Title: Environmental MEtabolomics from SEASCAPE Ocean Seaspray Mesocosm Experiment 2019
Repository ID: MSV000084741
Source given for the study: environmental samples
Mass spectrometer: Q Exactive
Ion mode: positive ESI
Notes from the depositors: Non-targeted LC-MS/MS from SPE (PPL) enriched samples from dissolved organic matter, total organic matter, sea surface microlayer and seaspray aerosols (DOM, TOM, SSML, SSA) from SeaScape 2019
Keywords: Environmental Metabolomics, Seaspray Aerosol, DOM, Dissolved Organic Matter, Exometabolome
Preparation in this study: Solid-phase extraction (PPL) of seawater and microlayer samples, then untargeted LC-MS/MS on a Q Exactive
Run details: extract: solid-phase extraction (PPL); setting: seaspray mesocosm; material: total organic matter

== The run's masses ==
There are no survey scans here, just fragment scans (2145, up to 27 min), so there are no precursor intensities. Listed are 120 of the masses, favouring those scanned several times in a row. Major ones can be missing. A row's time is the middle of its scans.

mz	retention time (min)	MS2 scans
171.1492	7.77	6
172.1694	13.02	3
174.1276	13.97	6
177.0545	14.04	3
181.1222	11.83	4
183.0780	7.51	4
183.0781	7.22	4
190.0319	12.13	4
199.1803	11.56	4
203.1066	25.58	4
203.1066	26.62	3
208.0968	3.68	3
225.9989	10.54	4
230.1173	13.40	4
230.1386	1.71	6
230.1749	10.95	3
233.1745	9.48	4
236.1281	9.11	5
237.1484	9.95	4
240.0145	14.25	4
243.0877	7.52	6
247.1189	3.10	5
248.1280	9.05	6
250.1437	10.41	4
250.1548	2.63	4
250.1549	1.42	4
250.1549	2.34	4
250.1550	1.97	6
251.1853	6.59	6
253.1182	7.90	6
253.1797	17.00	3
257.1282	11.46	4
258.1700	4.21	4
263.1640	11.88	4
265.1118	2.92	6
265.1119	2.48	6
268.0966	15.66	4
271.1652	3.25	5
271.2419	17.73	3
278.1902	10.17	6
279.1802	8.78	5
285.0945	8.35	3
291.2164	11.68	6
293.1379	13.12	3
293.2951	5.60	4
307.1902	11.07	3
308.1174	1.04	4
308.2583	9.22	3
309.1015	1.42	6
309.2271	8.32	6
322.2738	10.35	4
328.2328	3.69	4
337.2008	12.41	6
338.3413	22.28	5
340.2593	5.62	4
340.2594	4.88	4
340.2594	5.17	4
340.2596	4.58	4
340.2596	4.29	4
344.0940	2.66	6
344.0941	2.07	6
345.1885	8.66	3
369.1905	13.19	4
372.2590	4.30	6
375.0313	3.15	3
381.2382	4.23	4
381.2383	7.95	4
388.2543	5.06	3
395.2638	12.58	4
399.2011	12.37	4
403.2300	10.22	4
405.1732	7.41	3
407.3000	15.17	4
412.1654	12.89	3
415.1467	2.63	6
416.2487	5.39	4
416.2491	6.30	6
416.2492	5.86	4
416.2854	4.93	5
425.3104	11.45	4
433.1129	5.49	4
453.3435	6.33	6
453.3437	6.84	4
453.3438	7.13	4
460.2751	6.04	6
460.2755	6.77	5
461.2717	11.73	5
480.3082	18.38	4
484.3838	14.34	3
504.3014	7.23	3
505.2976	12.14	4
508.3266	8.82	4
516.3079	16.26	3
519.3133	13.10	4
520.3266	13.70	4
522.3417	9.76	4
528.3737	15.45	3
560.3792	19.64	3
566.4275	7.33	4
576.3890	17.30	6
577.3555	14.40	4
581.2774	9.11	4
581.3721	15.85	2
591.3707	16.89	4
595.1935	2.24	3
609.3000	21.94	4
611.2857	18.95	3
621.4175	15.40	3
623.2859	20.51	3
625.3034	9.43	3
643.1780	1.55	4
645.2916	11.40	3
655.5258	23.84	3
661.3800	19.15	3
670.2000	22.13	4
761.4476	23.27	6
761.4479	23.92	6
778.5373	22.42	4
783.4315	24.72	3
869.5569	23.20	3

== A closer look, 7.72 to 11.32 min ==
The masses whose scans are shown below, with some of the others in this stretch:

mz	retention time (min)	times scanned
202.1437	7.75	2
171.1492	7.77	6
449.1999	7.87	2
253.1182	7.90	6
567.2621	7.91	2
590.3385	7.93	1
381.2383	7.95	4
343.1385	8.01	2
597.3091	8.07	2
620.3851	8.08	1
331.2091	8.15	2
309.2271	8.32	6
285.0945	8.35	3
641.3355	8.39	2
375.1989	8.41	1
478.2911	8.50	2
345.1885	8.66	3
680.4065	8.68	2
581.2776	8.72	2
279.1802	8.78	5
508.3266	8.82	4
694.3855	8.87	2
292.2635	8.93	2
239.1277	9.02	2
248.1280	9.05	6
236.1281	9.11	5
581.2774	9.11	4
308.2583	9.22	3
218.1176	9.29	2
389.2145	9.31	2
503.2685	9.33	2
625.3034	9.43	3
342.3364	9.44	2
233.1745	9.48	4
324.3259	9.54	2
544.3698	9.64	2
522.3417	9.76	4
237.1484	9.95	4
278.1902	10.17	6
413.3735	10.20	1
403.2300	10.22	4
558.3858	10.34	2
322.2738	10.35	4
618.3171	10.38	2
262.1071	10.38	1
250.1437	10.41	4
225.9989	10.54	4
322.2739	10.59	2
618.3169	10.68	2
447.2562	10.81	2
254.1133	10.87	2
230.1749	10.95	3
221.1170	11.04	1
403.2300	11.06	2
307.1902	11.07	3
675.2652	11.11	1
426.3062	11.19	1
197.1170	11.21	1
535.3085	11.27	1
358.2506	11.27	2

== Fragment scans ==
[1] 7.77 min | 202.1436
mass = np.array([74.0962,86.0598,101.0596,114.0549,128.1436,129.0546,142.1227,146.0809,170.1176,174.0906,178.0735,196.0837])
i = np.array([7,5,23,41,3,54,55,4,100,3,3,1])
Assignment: C10H20NO3+; most likely C10H19NO3 as [M+H]+. No structure assigned. Confidence 0.98. Class: Fatty Acyls.
Structure candidates for C10H19NO3 [M+H]+, most likely first: CCCCNC(=O)CCCC(=O)OC (in silico) (0.06); COC(=O)CCCC(=O)NCC(C)C (in silico) (0.05); other (0.89)
Peak formulas, by exact mass: 74.0962 = C4H12N+; 86.0598 = C4H8NO+; 101.0596 = C5H9O2+; 114.0549 = C5H8NO2+ (C5H12O lost); 129.0546 = C6H9O3+ (C4H11N lost); 142.1227 = C8H16NO+ (C2H4O2 lost); 146.0809 = C6H12NO3+ (C4H8 lost); 170.1176 = C9H16NO2+ (CH4O lost)

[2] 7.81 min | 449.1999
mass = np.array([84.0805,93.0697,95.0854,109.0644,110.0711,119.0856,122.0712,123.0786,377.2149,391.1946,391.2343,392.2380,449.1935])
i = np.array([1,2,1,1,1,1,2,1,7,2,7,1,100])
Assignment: Small ions: 122.0712 C6H8N3+, 119.0856 C9H11+, 110.0711 C5H8N3+, 109.0644 C7H9O+, 95.0854 C7H11+, 93.0697 C7H9+, 84.0805 C5H10N+.

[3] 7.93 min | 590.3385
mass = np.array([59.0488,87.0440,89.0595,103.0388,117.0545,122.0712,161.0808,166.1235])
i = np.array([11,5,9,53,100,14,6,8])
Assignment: C25H52NO14+; most likely C25H48O14 as [M+NH4]+. No structure assigned. Confidence 0.97.
Structure candidates for C25H48O14 [M+NH4]+, most likely first: COC(=O)CCOCCOCCOCCOCCOCCOCCOCCOCCOCCOCC(=O)OC (0.26); CCOC(=O)COCCOCCOCCOCCOCCOCCOCCOCCOCCOCC(=O)OC (in silico) (0.09); COC(=O)COCCOCCOCCOCCOCCOCCOCCOCCOCCOCCOC(C)=O (0.08); COC(=O)CCOCCOCCOCCOCCOCCOCCOCCOCCOCCOCCC(=O)O (0.05); other (0.52)
Peak formulas, by exact mass: 59.0488 = C3H7O+; 87.0440 = C4H7O2+; 89.0595 = C4H9O2+; 103.0388 = C4H7O3+; 117.0545 = C5H9O3+; 161.0808 = C7H13O4+; 166.1235 = C10H16NO+

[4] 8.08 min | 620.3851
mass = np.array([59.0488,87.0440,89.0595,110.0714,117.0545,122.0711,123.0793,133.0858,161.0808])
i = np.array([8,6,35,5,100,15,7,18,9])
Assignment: C27H58NO14+; most likely C27H54O14 as [M+NH4]+. No structure assigned. Confidence 0.98.
Structure candidates for C27H54O14 [M+NH4]+, most likely first: CCOCCOCCOCCOCCOCCOCCOCCOCCOCCOCCOCCOCC(=O)OC (0.42); other (0.58)
Peak formulas, by exact mass: 59.0488 = C3H7O+; 87.0440 = C4H7O2+; 89.0595 = C4H9O2+; 117.0545 = C5H9O3+; 133.0858 = C6H13O3+; 161.0808 = C7H13O4+

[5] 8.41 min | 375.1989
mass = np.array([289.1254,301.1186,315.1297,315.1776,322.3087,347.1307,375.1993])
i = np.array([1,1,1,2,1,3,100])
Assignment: Ion formula probably C16H32NaO8+.

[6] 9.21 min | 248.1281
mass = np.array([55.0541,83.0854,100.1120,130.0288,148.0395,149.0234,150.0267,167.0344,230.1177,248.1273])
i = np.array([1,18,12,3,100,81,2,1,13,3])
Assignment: Likely 2-(cyclohexylcarbamoyl)benzoic acid, O=C(O)c1ccccc1C(=O)NC1CCCCC1 (C14H17NO3, [M+H]+). Confidence 0.76. Class: Benzene and substituted derivatives.
Structure candidates for C14H17NO3 [M+H]+, most likely first: 2-(cyclohexylcarbamoyl)benzoic acid, O=C(O)c1ccccc1C(=O)NC1CCCCC1 (0.76); other (0.24)
Peak formulas, by exact mass: 83.0854 = C6H11+ from *C1CCCCC1; 100.1120 = C6H14N+ from *NC1CCCCC1; 148.0395 = C8H6NO2+; 149.0234 = C8H5O3+ from *C(=O)c1ccccc1C(=O)O; 230.1177 = C14H16NO2+ (H2O lost); 248.1273 = C14H18NO3+ (precursor)

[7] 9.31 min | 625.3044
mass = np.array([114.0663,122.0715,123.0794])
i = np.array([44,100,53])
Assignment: Ion formula probably C26H50NaO15+. Another ion of the same compound would help confirm this.

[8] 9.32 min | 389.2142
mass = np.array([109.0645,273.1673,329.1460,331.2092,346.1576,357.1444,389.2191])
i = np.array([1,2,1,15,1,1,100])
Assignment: Tentative formulas, best first: C23H33O3S+ 0.34. Small ions: 109.0645 C7H9O+.

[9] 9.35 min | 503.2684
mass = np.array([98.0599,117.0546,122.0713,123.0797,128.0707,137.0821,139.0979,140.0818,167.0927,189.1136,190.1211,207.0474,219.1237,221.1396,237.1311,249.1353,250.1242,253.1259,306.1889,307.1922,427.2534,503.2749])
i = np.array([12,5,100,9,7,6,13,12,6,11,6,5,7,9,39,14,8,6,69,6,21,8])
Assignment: Small ions: 167.0927 C7H11N4O+, 140.0818 C6H10N3O+, 139.0979 C6H11N4+, 137.0821 C6H9N4+, 128.0707 C6H10NO2+, 122.0713 C6H8N3+, 117.0546 C5H9O3+, 98.0599 C5H8NO+.

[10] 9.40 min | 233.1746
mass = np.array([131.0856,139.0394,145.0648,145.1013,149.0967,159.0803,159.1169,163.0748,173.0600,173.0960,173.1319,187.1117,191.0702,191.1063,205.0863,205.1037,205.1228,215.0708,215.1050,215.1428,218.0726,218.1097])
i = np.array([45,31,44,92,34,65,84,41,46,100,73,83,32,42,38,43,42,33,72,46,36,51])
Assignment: Unassigned.

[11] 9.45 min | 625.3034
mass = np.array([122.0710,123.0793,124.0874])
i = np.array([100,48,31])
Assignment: Tentatively COC(=O)COCCOCCOCCOCCOCCOCCOCCOCCOCCOCCOCC(=O)OC or a related isomer (C26H50O15, [M+Na]+). Confidence 0.52. Class: Carboxylic acids and derivatives. Another ion of the same compound would help confirm this.

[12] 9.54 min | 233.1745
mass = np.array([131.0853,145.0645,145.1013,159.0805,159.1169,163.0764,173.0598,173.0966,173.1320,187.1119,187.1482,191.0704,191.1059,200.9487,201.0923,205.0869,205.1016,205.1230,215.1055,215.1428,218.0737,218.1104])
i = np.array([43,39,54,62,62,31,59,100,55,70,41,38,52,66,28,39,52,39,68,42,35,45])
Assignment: Unknown.

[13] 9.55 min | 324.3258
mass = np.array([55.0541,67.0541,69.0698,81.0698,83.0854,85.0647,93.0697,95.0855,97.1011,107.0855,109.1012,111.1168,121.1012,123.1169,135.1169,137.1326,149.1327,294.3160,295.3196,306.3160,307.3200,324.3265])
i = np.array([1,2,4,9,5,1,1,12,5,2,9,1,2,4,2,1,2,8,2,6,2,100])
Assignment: Ion formula C21H42NO+; adduct and structure open. Confidence 0.99.
Peak formulas, by exact mass: 55.0541 = C4H7+; 67.0541 = C5H7+; 69.0698 = C5H9+; 81.0698 = C6H9+; 83.0854 = C6H11+; 85.0647 = C5H9O+; 93.0697 = C7H9+; 95.0855 = C7H11+; 97.1011 = C7H13+; 107.0855 = C8H11+; 109.1012 = C8H13+; 111.1168 = C8H15+; 121.1012 = C9H13+; 123.1169 = C9H15+; 135.1169 = C10H15+; 137.1326 = C10H17+; 149.1327 = C11H17+; 294.3160 = C20H40N+ (CH2O lost); 306.3160 = C21H40N+ (H2O lost); 324.3265 = C21H42NO+ (precursor)

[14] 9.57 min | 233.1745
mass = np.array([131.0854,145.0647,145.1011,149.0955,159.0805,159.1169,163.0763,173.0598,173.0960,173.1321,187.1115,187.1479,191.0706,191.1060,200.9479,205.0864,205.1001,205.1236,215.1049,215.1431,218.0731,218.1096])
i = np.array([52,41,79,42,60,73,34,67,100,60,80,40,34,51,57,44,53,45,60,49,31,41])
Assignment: Not annotated.

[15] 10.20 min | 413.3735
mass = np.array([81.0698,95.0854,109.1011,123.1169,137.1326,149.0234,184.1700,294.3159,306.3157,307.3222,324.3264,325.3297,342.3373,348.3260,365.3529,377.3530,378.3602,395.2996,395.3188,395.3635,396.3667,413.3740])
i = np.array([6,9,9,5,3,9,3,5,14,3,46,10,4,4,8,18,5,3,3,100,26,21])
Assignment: C24H49N2O3+; most likely C24H48N2O3 as [M+H]+. No structure assigned. Confidence 0.94.
Peak formulas, by exact mass: 81.0698 = C6H9+; 95.0854 = C7H11+; 109.1011 = C8H13+; 123.1169 = C9H15+; 294.3159 = C20H40N+; 306.3157 = C21H40N+; 324.3264 = C21H42NO+ (C3H7NO2 lost); 365.3529 = C23H45N2O+ (CH4O2 lost); 377.3530 = C24H45N2O+ (2 H2O lost); 395.3635 = C24H47N2O2+ (H2O lost); 413.3740 = C24H49N2O3+ (precursor)

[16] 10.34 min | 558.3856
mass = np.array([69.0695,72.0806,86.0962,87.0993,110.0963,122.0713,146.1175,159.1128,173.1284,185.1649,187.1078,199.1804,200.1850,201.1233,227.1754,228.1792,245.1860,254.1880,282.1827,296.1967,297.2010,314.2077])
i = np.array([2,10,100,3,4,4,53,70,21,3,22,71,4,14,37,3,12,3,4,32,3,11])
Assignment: C27H52N5O7+; most likely C27H51N5O7 as [M+H]+. No structure assigned. Confidence 1.00.
Peak formulas, by exact mass: 72.0806 = C4H10N+; 86.0962 = C5H12N+; 146.1175 = C7H16NO2+; 159.1128 = C7H15N2O2+; 173.1284 = C8H17N2O2+; 187.1078 = C8H15N2O3+; 199.1804 = C11H23N2O+; 201.1233 = C9H17N2O3+; 227.1754 = C12H23N2O2+; 245.1860 = C12H25N2O3+; 296.1967 = C15H26N3O3+; 314.2077 = C15H28N3O4+

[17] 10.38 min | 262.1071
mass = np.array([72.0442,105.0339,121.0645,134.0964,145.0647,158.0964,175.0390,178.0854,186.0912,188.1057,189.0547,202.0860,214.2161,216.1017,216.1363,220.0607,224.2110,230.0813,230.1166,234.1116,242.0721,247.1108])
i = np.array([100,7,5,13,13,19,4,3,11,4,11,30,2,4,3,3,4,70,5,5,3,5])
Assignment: Ion formula C14H16NO4+; adduct and structure open. Confidence 0.99.
Peak formulas, by exact mass: 72.0442 = C3H6NO+; 105.0339 = C7H5O+; 121.0645 = C8H9O+; 134.0964 = C9H12N+; 145.0647 = C10H9O+; 158.0964 = C11H12N+; 186.0912 = C12H12NO+ (C2H4O3 lost); 189.0547 = C11H9O3+ (C3H7NO lost); 202.0860 = C12H12NO2+ (C2H4O2 lost); 216.1017 = C13H14NO2+ (CH2O2 lost); 230.0813 = C13H12NO3+ (CH4O lost); 234.1116 = C13H16NO3+ (CO lost)

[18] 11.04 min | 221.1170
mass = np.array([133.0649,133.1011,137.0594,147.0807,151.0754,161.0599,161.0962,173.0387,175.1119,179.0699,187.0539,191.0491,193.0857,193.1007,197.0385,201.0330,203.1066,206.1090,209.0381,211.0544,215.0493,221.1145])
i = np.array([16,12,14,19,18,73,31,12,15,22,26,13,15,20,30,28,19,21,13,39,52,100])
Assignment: Ion formula probably C13H17O3+. Confidence 0.77.
Peak formulas, by exact mass: 133.0649 = C9H9O+ (C4H8O2 lost); 133.1011 = C10H13+ (C3H4O3 lost); 137.0594 = C8H9O2+ (C5H8O lost); 147.0807 = C10H11O+ (C3H6O2 lost); 151.0754 = C9H11O2+ (C4H6O lost); 161.0599 = C10H9O2+ (C3H8O lost); 161.0962 = C11H13O+ (C2H4O2 lost); 175.1119 = C12H15O+ (CH2O2 lost); 179.0699 = C10H11O3+ (C3H6 lost); 193.0857 = C11H13O3+ (C2H4 lost); 203.1066 = C13H15O2+ (H2O lost); 221.1145 = C13H17O3+ (precursor)

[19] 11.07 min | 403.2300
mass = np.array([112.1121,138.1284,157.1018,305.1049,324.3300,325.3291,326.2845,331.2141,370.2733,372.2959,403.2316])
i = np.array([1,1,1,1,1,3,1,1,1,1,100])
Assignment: Ion formula probably C24H35O3S+. This scan alone may not settle the call.

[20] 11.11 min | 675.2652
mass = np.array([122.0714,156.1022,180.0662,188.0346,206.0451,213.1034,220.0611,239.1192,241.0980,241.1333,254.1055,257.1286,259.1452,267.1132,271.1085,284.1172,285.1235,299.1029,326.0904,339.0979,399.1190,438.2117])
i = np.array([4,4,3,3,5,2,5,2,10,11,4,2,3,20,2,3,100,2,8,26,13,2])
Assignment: C35H39N4O10+; most likely C35H38N4O10 as [M+H]+. No structure assigned. Confidence 0.83.
Peak formulas, by exact mass: 206.0451 = C10H8NO4+; 220.0611 = C11H10NO4+; 241.1333 = C15H17N2O+; 267.1132 = C16H15N2O2+; 285.1235 = C16H17N2O3+; 339.0979 = C18H15N2O5+; 399.1190 = C20H19N2O7+

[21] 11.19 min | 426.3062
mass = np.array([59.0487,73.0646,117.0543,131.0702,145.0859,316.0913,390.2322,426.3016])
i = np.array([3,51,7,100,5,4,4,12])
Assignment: Tentative formulas, best first: C20H44NO8+ 0.84. If right, neutral C20H40O8, [M+NH4]+. Assuming C20H44NO8+: assigned product ions: 145.0859 C7H13O3+, 131.0702 C6H11O3+, 117.0543 C5H9O3+, 73.0646 C4H9O+.

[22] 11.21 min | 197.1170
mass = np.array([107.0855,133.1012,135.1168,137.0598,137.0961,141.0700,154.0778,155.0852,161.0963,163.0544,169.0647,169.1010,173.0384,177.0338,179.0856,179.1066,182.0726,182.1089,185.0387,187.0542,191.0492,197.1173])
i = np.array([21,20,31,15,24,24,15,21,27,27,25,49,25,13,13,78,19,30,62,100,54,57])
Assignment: Ion formula C11H17O3+; adduct and structure open.

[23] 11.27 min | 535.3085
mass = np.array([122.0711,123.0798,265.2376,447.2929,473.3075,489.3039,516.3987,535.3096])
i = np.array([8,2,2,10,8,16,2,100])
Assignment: Ion formula probably C24H48NaO11+. Confidence 0.68.
Peak formulas, by exact mass: 123.0798 = C8H11O+; 447.2929 = C21H44NaO8+ (C3H4O3 lost); 473.3075 = C23H46NaO8+ (CH2O3 lost); 489.3039 = C23H46NaO9+ (CH2O2 lost); 535.3096 = C24H48NaO11+ (precursor)

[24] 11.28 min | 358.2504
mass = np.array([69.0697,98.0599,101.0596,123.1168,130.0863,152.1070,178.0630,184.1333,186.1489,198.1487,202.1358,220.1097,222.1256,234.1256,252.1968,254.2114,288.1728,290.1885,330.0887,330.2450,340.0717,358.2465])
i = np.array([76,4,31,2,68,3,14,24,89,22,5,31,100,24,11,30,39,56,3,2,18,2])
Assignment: Reads as calcium adduct ion (CaC17H38N2O3+). Confidence 0.50.

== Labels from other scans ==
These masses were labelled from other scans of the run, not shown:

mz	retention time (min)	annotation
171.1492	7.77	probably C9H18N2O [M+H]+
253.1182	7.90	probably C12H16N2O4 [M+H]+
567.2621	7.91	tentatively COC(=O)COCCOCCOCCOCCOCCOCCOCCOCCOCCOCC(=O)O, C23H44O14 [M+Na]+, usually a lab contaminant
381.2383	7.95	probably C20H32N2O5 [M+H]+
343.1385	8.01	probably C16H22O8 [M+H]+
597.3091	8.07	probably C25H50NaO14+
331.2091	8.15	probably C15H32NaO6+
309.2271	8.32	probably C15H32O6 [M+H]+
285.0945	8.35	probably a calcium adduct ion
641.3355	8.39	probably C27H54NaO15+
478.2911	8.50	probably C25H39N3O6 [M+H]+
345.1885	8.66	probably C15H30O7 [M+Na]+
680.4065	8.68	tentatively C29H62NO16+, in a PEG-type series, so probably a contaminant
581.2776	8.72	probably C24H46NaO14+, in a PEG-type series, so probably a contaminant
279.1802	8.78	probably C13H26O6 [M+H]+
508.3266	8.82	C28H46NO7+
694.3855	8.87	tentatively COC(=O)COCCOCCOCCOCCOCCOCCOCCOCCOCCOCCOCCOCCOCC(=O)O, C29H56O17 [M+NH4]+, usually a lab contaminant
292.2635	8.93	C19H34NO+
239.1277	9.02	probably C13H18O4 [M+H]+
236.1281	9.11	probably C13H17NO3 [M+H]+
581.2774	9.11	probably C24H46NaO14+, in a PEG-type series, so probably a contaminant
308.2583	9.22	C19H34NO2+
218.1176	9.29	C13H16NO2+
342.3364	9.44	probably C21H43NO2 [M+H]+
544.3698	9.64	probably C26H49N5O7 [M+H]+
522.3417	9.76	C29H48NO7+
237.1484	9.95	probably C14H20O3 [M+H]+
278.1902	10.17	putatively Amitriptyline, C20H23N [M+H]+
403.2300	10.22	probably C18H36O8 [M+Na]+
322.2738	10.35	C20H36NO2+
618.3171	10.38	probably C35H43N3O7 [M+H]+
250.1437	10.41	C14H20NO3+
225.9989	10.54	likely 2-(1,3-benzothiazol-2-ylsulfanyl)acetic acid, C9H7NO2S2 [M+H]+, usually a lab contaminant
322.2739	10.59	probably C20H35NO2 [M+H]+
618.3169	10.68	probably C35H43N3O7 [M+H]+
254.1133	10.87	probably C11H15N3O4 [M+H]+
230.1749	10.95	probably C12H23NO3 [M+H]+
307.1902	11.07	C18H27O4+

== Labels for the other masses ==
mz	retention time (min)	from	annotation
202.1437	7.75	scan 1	probably C10H19NO3 [M+H]+
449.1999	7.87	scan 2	unknown
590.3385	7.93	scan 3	probably C25H48O14 [M+NH4]+
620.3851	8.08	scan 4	probably C27H54O14 [M+NH4]+, in a PEG-type series, so probably a contaminant
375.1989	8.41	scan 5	tentatively C16H32NaO8+
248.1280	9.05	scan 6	likely 2-(cyclohexylcarbamoyl)benzoic acid, C14H17NO3 [M+H]+
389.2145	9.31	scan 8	unknown
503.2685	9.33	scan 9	unknown
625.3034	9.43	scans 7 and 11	tentatively COC(=O)COCCOCCOCCOCCOCCOCCOCCOCCOCCOCCOCC(=O)OC or an isomer, C26H50O15 [M+Na]+, usually a lab contaminant
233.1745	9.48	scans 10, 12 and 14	unknown
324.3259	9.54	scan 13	C21H42NO+
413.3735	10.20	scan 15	probably C24H48N2O3 [M+H]+
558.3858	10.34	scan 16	probably C27H51N5O7 [M+H]+
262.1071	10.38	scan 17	C14H16NO4+
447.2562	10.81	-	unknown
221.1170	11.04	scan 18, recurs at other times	tentatively C13H17O3+ (perhaps background, or a peak's tail)
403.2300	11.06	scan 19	tentatively C24H35O3S+
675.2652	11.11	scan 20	probably C35H38N4O10 [M+H]+
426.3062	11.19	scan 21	unknown
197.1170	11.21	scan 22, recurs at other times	probably C11H17O3+ (perhaps background, or a peak's tail)
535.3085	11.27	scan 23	tentatively C24H48NaO11+
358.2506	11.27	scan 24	probably a calcium adduct ion